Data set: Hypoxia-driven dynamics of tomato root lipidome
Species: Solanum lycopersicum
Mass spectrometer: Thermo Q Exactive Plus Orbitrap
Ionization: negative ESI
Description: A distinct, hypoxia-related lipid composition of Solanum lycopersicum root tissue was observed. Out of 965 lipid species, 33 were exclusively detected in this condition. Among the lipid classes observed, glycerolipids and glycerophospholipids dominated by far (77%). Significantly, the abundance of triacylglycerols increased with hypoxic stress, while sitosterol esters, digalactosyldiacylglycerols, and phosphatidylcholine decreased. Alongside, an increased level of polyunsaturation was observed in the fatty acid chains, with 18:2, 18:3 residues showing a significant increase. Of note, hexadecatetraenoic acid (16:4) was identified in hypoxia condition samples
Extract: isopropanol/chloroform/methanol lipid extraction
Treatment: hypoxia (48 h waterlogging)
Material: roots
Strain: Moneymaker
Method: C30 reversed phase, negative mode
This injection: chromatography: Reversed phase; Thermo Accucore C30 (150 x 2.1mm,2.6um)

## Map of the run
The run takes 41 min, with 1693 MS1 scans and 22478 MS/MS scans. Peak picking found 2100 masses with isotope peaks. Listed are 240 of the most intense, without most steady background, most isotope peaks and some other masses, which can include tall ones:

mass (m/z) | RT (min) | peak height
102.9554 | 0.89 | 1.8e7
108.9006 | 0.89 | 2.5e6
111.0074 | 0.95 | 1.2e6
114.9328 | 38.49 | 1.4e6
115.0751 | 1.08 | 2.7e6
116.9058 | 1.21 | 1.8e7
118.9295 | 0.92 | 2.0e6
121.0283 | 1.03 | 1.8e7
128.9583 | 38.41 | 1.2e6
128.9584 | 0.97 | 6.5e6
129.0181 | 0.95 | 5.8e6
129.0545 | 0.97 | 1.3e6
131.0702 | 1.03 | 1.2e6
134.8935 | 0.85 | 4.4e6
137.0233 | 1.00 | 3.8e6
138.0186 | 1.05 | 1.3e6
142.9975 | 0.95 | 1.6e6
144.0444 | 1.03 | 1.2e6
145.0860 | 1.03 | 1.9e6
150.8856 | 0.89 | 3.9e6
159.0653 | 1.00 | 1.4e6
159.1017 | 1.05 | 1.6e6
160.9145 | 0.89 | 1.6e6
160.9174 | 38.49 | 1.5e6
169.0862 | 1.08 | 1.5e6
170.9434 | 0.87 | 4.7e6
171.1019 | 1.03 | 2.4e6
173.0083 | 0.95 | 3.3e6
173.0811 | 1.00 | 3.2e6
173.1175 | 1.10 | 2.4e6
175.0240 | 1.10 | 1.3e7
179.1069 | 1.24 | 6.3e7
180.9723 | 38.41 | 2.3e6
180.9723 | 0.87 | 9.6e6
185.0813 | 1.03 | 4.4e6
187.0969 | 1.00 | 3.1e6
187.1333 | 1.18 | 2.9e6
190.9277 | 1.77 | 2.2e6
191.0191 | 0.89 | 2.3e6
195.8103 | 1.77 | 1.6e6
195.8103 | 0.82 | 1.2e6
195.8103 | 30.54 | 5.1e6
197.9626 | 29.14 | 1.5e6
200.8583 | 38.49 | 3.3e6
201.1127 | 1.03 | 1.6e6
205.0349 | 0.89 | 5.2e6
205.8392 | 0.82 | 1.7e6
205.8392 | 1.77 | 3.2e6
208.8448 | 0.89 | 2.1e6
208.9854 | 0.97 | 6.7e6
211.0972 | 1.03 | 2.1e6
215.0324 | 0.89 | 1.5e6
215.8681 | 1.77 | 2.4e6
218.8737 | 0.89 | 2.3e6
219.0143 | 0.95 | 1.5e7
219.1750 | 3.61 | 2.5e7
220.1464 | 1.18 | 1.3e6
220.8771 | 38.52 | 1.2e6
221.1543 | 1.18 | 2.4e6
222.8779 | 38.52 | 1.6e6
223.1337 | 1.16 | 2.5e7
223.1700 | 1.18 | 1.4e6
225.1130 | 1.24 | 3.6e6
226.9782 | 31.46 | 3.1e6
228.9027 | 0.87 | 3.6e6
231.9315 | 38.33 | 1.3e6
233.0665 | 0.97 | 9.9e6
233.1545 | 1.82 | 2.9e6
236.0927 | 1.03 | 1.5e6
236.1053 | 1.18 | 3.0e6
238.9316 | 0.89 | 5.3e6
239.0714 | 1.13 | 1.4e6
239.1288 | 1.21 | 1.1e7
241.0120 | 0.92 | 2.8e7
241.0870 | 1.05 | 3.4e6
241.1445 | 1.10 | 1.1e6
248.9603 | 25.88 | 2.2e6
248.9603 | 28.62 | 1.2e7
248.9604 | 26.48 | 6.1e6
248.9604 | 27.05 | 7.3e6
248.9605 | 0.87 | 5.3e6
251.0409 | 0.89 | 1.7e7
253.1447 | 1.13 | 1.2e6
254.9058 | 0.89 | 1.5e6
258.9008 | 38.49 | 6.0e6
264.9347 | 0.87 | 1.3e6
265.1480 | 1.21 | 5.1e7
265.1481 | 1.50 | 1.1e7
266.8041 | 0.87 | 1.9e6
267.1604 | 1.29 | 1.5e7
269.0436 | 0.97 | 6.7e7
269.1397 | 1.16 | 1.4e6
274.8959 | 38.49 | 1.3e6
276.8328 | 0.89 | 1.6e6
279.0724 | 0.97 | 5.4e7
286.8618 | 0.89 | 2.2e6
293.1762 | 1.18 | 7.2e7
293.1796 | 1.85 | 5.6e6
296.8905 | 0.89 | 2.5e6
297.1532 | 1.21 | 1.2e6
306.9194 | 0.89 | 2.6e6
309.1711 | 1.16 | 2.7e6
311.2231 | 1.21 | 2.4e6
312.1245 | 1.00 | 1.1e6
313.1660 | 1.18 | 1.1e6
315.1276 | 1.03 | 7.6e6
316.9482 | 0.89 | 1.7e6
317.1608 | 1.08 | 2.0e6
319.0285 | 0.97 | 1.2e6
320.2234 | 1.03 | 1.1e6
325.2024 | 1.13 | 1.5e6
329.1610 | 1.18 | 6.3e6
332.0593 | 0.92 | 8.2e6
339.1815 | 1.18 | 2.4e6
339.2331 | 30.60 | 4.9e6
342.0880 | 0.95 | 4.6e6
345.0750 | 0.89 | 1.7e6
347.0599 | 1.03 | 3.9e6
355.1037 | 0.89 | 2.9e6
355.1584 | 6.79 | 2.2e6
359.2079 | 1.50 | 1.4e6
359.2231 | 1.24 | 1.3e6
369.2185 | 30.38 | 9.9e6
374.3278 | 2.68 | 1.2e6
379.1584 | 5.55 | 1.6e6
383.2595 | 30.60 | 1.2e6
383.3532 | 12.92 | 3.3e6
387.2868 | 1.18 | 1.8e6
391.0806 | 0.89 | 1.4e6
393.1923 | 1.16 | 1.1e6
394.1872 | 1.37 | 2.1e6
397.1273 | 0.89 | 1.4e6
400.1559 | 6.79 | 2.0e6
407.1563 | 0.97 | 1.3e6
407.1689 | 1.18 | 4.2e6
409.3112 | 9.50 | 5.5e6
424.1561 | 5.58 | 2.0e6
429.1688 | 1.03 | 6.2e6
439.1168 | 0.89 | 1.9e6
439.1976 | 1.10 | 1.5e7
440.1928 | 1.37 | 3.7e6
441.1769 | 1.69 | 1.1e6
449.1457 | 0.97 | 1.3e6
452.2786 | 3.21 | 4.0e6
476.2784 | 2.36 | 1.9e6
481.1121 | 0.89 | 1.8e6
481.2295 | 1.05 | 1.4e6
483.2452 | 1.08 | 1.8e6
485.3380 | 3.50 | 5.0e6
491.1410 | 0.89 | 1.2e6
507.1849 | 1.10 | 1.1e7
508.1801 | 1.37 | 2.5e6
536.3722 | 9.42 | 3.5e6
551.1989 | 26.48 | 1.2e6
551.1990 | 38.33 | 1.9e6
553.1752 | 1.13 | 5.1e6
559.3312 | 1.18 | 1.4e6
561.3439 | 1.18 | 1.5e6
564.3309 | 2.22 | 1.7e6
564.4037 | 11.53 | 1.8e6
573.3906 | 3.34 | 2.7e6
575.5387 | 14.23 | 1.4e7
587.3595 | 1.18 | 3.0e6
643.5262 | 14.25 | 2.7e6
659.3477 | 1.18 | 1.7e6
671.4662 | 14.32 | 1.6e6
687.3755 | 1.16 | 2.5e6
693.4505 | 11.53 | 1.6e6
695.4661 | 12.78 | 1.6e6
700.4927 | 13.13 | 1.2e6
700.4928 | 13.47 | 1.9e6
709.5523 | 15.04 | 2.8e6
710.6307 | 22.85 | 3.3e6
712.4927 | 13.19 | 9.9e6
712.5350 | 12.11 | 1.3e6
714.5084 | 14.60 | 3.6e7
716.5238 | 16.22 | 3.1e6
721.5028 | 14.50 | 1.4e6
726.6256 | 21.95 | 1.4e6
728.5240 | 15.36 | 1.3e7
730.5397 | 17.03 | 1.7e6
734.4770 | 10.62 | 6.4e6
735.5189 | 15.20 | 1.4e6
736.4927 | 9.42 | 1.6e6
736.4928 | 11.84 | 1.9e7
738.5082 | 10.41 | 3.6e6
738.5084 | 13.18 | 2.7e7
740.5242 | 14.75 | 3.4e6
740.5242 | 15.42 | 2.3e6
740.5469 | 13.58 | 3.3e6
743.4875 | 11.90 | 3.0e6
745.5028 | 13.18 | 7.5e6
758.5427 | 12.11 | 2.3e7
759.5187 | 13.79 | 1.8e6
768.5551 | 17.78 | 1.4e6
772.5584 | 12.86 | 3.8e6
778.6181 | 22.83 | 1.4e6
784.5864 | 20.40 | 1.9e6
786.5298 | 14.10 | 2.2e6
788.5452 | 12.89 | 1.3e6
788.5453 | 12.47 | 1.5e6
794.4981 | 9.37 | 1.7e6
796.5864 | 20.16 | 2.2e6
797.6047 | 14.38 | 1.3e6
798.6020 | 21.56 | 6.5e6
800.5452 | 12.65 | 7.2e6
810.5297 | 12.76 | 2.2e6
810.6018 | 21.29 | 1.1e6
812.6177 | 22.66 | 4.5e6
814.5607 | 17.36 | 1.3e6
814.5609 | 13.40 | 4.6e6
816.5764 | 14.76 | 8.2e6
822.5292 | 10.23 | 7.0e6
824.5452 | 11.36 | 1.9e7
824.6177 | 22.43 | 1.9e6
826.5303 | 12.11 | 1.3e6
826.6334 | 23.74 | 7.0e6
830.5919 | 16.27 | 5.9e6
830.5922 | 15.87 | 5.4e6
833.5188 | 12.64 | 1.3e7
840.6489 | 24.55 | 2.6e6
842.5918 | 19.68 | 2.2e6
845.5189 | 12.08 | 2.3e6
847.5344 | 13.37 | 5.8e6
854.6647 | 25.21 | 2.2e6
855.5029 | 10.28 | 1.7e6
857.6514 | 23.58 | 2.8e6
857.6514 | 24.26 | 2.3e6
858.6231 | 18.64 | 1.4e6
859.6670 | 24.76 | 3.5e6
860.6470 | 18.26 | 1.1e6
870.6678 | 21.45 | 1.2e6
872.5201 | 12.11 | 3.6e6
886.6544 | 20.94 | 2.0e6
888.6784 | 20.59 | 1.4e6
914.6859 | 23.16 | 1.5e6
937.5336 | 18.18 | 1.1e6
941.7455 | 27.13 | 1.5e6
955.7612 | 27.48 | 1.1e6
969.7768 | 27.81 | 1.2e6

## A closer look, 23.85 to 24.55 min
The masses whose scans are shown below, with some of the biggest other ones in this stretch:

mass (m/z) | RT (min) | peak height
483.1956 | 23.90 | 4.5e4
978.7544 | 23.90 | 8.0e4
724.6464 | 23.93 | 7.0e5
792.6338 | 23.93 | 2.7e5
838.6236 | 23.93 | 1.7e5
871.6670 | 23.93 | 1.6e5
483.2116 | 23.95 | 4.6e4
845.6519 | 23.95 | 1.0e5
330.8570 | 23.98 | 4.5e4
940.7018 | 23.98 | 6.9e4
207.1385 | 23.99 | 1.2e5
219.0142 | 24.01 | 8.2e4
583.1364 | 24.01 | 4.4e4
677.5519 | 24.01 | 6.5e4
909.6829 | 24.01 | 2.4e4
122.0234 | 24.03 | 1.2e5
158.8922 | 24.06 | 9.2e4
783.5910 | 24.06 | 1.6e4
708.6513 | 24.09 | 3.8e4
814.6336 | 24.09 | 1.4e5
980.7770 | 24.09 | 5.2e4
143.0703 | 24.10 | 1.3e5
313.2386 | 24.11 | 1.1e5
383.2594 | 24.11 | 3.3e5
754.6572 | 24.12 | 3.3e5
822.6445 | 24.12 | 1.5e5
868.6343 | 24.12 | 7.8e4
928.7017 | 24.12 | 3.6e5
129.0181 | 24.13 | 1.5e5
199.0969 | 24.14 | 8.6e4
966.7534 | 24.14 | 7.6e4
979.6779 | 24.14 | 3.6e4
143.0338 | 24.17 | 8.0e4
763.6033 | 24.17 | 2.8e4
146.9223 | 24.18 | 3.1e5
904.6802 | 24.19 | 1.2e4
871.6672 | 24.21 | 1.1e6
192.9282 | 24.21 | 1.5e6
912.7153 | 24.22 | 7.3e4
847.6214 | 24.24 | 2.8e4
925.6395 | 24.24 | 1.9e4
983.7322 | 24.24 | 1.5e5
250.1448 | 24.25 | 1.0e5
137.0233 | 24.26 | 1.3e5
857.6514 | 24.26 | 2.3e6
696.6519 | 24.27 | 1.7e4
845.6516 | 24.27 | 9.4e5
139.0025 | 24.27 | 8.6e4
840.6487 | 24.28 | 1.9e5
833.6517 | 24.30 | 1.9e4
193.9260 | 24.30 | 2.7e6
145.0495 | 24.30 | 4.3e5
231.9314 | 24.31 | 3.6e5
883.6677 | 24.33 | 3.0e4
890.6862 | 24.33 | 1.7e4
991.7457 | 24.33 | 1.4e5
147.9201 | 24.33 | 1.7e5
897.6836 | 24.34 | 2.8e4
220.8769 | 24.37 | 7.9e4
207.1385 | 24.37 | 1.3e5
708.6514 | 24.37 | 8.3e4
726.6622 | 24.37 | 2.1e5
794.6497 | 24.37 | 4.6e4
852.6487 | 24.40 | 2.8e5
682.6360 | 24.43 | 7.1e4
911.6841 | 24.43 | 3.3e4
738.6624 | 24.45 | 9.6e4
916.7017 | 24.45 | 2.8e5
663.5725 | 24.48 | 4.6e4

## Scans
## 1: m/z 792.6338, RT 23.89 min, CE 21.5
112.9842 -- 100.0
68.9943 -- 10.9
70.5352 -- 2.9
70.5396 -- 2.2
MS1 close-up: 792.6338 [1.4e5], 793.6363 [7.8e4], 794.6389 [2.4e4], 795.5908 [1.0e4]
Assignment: Ion formula probably C45H87NNaO8-. This ion alone may not settle the call.

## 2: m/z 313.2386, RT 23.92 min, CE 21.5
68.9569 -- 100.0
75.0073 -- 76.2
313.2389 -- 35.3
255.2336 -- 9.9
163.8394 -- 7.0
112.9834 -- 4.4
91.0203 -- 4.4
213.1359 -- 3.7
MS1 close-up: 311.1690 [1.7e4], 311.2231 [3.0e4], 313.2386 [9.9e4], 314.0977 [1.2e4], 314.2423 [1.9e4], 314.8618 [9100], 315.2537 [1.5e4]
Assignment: Ion formula probably C18H33O4-.

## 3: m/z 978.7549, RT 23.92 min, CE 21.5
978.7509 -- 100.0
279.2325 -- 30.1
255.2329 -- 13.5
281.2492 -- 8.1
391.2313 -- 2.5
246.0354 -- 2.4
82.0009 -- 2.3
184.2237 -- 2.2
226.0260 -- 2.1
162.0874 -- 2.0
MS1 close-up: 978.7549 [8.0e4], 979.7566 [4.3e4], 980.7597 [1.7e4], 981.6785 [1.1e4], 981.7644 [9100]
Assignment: Assigned ions: 279.2325 C18H31O2-, 255.2329 C16H31O2-. C57H105NO9P-; most likely C57H106NO9P as [M-H]-. No structure assigned. (p = 0.95).
Candidates for C57H106NO9P [M-H]-, with the chance of each:
CCCCCC=CCC=CCCCCCCCC(=O)OC(COC(=O)CCCCCCCCCCCCCCC)COP(=O)(O)OCCNC(=O)CCCCCCCCCC=CCCCCCC, p=19%
something else, p=81%

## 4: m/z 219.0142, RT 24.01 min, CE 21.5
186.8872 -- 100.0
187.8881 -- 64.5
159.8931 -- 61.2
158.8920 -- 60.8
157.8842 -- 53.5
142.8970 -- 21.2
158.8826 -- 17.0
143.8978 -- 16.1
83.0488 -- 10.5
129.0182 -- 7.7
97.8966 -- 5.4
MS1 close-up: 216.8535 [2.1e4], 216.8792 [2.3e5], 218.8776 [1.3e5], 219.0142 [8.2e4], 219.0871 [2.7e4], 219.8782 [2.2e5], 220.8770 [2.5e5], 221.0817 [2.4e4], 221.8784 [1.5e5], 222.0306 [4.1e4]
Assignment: Reads as inorganic or metal-containing ion. (p = 0.80) The spectrum may be mixed.

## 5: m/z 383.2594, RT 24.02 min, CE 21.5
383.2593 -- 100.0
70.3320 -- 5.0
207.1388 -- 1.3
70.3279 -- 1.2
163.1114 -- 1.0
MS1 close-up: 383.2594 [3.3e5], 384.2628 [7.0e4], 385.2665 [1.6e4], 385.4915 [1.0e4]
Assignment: C25H35O3-; most likely C25H36O3 as [M-H]-. No structure assigned.

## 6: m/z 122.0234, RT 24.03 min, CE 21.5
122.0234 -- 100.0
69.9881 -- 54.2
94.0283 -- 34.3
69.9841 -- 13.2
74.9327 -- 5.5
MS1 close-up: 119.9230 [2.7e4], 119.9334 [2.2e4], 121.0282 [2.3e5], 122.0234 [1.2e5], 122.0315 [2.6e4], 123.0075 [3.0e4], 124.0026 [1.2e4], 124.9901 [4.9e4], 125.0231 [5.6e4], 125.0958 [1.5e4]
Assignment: Reads as inorganic or metal-containing ion. This scan alone may not settle the call. (p = 0.78)

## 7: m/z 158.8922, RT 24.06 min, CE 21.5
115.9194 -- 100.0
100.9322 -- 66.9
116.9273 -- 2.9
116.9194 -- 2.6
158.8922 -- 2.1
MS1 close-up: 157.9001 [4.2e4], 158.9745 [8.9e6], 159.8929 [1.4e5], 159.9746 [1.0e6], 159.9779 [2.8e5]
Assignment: Reads as inorganic or metal-containing ion. (p = 0.80) The spectrum may be mixed.

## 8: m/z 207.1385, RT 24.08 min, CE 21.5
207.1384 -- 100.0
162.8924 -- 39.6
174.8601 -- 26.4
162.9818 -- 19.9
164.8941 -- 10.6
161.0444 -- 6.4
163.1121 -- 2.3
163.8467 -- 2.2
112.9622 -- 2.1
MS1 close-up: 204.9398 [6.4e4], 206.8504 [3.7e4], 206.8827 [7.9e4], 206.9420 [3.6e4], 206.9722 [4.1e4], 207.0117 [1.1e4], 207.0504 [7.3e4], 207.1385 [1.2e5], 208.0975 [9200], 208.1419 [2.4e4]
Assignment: Composition C13H19O2-; not identified further. Possibly formed in the source. The spectrum may be mixed.

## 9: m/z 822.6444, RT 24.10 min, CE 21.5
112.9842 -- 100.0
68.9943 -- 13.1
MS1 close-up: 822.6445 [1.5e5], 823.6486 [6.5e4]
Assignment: Ion formula probably C46H89NNaO9-. This ion alone may not settle the call.

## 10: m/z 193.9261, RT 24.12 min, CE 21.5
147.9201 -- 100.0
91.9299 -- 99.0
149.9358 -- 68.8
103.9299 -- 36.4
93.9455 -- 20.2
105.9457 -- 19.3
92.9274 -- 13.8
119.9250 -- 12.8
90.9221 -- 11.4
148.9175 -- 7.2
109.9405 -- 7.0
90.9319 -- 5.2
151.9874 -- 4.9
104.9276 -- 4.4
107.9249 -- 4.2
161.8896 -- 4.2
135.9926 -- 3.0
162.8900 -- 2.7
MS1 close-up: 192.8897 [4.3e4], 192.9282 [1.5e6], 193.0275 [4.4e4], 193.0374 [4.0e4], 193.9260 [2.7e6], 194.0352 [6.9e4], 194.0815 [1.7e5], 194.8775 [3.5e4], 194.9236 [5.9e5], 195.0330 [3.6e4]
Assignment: Reads as inorganic or metal-containing ion. (p = 0.80)

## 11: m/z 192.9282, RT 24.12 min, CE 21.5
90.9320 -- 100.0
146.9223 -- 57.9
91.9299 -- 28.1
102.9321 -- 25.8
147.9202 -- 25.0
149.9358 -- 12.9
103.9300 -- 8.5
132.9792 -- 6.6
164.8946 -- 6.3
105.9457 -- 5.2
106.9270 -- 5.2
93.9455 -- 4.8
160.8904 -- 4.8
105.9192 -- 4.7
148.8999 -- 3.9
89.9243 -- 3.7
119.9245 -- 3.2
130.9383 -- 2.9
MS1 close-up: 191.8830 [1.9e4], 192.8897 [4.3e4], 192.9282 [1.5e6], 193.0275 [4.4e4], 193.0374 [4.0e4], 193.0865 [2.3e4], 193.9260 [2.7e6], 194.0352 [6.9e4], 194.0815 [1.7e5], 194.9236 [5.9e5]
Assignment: Reads as inorganic or metal-containing ion. (p = 0.80)

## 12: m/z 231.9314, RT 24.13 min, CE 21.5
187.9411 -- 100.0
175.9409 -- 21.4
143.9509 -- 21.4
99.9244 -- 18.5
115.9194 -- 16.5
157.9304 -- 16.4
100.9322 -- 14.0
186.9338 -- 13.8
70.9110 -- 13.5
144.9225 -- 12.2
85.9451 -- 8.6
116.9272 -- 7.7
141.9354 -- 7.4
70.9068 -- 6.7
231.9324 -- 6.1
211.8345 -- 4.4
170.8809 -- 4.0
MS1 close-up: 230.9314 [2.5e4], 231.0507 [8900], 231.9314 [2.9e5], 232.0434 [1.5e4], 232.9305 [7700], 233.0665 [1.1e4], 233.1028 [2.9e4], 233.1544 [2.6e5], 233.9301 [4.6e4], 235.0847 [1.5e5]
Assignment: Reads as inorganic or metal-containing ion. (p = 0.80)

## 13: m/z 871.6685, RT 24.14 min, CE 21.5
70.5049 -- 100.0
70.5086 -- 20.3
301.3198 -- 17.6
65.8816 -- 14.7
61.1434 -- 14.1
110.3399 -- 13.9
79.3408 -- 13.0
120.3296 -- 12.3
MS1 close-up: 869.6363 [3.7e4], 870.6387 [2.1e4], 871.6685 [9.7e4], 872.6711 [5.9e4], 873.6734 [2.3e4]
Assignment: Ion formula probably C53H91O9-. This scan alone may not settle the call. Much of the strong signal is not assigned to this ion.

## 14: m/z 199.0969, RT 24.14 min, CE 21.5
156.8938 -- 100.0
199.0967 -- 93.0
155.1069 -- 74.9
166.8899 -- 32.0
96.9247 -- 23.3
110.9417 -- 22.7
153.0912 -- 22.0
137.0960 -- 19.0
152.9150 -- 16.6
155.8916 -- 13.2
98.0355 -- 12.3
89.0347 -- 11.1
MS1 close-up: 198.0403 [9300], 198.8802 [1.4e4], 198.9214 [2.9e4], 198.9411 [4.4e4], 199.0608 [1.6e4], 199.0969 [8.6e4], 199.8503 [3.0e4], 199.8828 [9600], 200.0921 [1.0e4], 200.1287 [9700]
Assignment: Precursor loses CO2 to 155.1069. The spectrum may be mixed.

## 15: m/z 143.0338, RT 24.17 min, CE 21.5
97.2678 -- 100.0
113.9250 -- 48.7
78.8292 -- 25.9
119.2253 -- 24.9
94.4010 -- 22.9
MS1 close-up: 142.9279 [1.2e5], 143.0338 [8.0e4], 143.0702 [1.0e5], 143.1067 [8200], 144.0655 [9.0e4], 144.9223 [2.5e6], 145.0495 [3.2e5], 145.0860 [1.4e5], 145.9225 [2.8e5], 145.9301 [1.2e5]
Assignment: Reads as inorganic or metal-containing ion. This scan alone may not settle the call. (p = 0.78) The spectrum may be mixed.

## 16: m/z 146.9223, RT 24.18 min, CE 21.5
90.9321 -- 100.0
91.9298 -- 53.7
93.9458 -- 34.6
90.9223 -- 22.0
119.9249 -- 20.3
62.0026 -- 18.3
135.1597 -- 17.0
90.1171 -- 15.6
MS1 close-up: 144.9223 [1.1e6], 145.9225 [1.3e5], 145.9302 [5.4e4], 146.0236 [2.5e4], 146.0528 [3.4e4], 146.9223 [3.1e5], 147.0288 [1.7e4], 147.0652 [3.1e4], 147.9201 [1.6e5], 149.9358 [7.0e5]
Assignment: Reads as inorganic or metal-containing ion. (p = 0.80)

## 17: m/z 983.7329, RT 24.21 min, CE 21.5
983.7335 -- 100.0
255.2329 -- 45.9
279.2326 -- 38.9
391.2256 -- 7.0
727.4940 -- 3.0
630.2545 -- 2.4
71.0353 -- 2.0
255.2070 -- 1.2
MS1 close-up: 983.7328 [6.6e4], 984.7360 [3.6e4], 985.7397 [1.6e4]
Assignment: Assigned product ions: 727.4940 C40H72O9P-, 391.2256 C19H36O6P-, 279.2326 C18H31O2-, 255.2329 C16H31O2-. C56H104O11P-; most likely C56H105O11P as [M-H]-. No structure assigned. (p = 0.98).
Candidates for C56H105O11P [M-H]-, with the chance of each:
CCCCCC=CCC=CCCCCCCCC(=O)OC(COC(=O)CCCCCCCCCCCCCCC)COP(=O)(O)OCC(CO)OC(=O)CCCCCCCCCCCCCCC, p=6%
CCCCCC=CCC=CCCCCCCCC(=O)OC(COC(=O)CCCCCCCCCCCCC)COP(=O)(O)OCC(CO)OC(=O)CCCCCCCCCCCCCCCCC, p=4%
CCCCCC=CCC=CCCCCCCCC(=O)OC(COC(=O)CCCCCCCCCCCCCCC)COP(=O)(O)OCC(O)COC(=O)CCCCCCCCCCCCCCC (in silico), p=3%
CCCCCC=CCC=CCCCCCCCC(=O)OC(CO)COP(=O)(O)OCC(COC(=O)CCCCCCCCCCC)OC(=O)CCCCCCCCCCCCCCCCCCC, p=3%
something else, p=84%

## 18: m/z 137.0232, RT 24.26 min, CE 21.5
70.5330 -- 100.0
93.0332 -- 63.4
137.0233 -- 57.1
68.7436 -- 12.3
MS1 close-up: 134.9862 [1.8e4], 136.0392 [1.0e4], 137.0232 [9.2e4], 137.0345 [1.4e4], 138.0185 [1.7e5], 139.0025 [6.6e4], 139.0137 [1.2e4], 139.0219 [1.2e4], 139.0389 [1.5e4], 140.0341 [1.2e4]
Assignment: Reads as inorganic or metal-containing ion. This scan alone may not settle the call. (p = 0.78)

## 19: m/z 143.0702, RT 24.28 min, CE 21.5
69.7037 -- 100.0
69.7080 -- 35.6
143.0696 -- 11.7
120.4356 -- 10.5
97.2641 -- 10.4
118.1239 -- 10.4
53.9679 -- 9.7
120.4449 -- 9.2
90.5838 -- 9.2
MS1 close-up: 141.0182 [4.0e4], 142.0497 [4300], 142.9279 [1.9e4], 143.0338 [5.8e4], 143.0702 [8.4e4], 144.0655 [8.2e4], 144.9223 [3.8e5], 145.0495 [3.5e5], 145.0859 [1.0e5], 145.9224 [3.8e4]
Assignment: Reads as inorganic or metal-containing ion. This scan alone may not settle the call. (p = 0.78)

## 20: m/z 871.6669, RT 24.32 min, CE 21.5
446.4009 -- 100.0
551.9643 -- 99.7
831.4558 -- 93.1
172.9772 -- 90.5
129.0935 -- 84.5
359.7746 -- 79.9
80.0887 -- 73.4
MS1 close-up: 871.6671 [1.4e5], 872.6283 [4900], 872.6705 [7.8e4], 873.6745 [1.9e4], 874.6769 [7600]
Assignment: Ion formula probably C53H91O9-. This scan alone may not settle the call. Much of the strong signal is not assigned to this ion.

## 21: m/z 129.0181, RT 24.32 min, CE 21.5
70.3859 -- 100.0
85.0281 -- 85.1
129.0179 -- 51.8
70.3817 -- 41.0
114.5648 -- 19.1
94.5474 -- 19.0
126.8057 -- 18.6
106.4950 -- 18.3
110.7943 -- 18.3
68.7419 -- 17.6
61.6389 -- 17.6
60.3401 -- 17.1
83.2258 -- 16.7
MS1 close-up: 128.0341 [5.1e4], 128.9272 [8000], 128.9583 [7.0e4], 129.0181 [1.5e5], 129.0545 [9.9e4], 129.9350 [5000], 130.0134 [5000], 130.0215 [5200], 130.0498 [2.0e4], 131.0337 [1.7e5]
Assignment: Reads as inorganic or metal-containing ion. This scan alone may not settle the call. (p = 0.78) The spectrum may be mixed.

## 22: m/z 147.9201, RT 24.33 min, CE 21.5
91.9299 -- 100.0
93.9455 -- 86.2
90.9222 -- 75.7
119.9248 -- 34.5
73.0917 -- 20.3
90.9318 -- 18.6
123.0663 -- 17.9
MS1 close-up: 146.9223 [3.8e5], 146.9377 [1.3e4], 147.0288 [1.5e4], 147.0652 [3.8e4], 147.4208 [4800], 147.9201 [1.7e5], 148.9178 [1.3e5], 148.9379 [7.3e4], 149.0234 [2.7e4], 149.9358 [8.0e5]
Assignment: Reads as inorganic or metal-containing ion. (p = 0.80)

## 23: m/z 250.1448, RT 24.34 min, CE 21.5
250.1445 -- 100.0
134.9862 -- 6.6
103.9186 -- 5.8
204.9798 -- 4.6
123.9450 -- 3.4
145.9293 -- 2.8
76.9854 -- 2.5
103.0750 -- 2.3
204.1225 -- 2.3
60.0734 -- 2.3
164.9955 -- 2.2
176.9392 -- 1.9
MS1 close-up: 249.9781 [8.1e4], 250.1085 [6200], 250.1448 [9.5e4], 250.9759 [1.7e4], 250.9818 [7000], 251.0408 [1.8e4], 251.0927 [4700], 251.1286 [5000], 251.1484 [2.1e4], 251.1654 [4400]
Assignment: Reads as inorganic or metal-containing ion. This scan alone may not settle the call. (p = 0.78)

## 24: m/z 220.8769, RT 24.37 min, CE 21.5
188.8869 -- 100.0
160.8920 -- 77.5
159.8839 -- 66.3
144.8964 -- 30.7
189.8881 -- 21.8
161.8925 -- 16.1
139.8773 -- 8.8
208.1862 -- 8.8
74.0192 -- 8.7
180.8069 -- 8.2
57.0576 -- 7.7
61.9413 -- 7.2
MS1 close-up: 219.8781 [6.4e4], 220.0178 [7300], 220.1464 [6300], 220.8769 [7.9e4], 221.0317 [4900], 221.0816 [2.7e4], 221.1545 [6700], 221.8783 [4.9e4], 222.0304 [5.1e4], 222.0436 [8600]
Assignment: Reads as inorganic or metal-containing ion. (p = 0.80)

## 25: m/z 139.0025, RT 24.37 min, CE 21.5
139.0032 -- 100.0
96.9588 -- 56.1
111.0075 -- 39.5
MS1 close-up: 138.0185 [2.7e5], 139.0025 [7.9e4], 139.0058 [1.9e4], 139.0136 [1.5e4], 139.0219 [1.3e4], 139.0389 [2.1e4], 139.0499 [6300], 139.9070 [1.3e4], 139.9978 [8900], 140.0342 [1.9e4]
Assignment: Reads as inorganic or metal-containing ion. This scan alone may not settle the call. (p = 0.78) The spectrum may be mixed.

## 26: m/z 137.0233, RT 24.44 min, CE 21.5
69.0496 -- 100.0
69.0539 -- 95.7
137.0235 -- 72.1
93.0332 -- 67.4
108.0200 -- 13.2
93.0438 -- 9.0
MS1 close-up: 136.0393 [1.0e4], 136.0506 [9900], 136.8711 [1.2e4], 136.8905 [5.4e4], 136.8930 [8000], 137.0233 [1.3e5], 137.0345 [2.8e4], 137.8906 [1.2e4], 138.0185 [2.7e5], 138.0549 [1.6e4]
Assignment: Reads as inorganic or metal-containing ion. This scan alone may not settle the call. (p = 0.78)

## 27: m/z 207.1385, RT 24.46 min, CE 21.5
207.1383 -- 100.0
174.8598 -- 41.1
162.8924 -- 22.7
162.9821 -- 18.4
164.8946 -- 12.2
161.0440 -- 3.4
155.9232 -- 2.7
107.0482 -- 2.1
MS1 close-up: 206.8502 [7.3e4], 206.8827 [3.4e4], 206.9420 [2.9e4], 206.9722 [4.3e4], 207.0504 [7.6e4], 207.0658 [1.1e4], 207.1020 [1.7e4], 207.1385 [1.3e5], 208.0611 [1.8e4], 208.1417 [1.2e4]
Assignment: Reads as inorganic or metal-containing ion. (p = 0.80) The spectrum may be mixed.

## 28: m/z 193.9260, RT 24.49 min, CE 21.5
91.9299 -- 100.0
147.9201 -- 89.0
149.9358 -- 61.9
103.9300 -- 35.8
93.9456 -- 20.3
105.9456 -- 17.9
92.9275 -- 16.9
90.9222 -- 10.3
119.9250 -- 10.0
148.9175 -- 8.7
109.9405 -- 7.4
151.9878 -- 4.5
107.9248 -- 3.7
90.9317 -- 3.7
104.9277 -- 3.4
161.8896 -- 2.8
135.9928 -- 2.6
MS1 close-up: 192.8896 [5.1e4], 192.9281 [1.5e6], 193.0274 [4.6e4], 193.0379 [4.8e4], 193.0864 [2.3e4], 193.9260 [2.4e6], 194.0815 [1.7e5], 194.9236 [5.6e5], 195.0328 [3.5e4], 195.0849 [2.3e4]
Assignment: Reads as inorganic or metal-containing ion. (p = 0.80)

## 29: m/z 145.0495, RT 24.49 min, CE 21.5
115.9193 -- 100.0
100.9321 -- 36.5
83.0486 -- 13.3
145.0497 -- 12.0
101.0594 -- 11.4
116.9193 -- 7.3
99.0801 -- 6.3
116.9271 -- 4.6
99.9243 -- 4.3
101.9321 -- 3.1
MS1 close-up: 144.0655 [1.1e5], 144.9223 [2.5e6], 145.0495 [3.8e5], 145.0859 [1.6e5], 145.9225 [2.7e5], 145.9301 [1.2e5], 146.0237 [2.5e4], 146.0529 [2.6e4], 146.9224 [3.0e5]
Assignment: Reads as inorganic or metal-containing ion. (p = 0.80) The spectrum may be mixed.

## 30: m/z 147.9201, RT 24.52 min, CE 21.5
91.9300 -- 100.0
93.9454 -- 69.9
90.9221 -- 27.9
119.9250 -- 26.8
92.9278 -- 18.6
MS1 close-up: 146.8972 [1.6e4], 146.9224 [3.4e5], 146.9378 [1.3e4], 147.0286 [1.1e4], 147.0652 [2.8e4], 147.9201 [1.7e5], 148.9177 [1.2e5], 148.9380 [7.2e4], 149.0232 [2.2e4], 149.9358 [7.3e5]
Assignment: Reads as inorganic or metal-containing ion. (p = 0.80)

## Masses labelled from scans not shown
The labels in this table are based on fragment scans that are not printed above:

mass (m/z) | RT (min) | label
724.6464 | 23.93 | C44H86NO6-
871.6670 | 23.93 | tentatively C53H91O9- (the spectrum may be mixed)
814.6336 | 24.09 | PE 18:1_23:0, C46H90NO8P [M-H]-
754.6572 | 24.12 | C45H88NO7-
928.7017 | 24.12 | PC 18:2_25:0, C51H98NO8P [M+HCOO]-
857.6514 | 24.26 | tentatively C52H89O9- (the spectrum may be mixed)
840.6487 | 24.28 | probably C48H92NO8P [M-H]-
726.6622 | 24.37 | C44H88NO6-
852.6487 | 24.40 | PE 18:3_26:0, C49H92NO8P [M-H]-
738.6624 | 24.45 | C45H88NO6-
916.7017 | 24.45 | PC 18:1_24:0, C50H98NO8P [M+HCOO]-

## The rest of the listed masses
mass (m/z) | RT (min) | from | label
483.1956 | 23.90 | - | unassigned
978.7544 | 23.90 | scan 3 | probably C57H106NO9P [M-H]-
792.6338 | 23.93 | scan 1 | tentatively C45H87NNaO8-
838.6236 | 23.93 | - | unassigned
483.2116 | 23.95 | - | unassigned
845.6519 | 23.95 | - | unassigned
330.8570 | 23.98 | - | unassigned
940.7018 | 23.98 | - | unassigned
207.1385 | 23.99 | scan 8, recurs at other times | probably C13H19O2- (the spectrum may be mixed) (perhaps background, or a peak's tail)
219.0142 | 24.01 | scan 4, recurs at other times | probably an inorganic or metal-containing ion (perhaps background, or a peak's tail)
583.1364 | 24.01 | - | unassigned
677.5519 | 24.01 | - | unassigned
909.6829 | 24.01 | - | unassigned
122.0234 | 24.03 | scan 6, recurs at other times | probably an inorganic or metal-containing ion (perhaps background, or a peak's tail)
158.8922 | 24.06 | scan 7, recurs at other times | probably an inorganic or metal-containing ion (perhaps background, or a peak's tail)
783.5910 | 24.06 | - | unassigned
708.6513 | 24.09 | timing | probably [M-H]- of the molecule that gives 754.6572 (C44H87NO5)
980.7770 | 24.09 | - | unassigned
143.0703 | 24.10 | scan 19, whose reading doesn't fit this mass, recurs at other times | unassigned (perhaps background, or a peak's tail)
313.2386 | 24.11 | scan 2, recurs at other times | tentatively C18H33O4- (perhaps background, or a peak's tail)
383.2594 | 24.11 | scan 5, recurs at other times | probably C25H36O3 [M-H]- (perhaps background, or a peak's tail)
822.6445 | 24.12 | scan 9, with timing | probably [M+HCOO+HCOONa]- of the molecule that gives 754.6572 (C44H87NO5)
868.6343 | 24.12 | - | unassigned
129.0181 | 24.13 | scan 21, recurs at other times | probably an inorganic or metal-containing ion (perhaps background, or a peak's tail)
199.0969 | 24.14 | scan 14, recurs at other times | unassigned (perhaps background, or a peak's tail)
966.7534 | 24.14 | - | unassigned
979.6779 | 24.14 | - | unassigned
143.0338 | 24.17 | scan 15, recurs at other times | probably an inorganic or metal-containing ion (perhaps background, or a peak's tail)
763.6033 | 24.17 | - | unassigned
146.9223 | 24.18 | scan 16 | probably an inorganic or metal-containing ion
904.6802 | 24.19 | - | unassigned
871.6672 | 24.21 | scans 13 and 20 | tentatively C53H91O9- (the spectrum may be mixed), which with 847.6214 and 925.6395 fits [M+CH3COO]- of C51H88O7
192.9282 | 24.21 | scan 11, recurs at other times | probably an inorganic or metal-containing ion (perhaps background, or a peak's tail)
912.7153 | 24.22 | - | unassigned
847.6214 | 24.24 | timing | probably [M+Cl]- of the molecule that gives 871.6672 (tentatively C51H88O7)
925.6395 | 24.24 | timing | probably [M+CF3COO]- of the molecule that gives 871.6672 (tentatively C51H88O7)
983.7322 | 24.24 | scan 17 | probably C56H105O11P [M-H]-
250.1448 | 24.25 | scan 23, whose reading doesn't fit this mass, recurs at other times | unassigned (perhaps background, or a peak's tail)
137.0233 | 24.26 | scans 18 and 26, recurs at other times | probably an inorganic or metal-containing ion (perhaps background, or a peak's tail)
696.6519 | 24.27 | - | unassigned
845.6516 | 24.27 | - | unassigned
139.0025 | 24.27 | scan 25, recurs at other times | probably an inorganic or metal-containing ion (perhaps background, or a peak's tail)
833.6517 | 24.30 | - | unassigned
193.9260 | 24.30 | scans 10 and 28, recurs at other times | probably an inorganic or metal-containing ion (perhaps background, or a peak's tail)
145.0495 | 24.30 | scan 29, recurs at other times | probably an inorganic or metal-containing ion (perhaps background, or a peak's tail)
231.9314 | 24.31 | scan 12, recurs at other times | probably an inorganic or metal-containing ion (perhaps background, or a peak's tail)
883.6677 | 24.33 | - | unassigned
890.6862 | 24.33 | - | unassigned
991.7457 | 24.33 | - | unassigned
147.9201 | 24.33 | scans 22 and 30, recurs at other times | probably an inorganic or metal-containing ion (perhaps background, or a peak's tail)
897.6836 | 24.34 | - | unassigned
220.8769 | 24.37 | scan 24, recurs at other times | probably an inorganic or metal-containing ion (perhaps background, or a peak's tail)
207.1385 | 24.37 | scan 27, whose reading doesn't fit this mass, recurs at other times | unassigned (perhaps background, or a peak's tail)
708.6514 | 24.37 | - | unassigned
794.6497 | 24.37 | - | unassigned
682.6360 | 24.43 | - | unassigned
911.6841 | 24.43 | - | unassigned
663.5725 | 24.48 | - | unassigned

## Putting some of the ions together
- At 24.12 min, 3 masses probably come from one molecule, C44H87NO5: 754.6572 [M+HCOO]-, 708.6513 [M-H]- and 822.6445 [M+HCOO+HCOONa]-.
- At 24.21 min, 3 masses probably come from one molecule, C51H88O7: 871.6672 [M+CH3COO]-, 847.6214 [M+Cl]- and 925.6395 [M+CF3COO]-.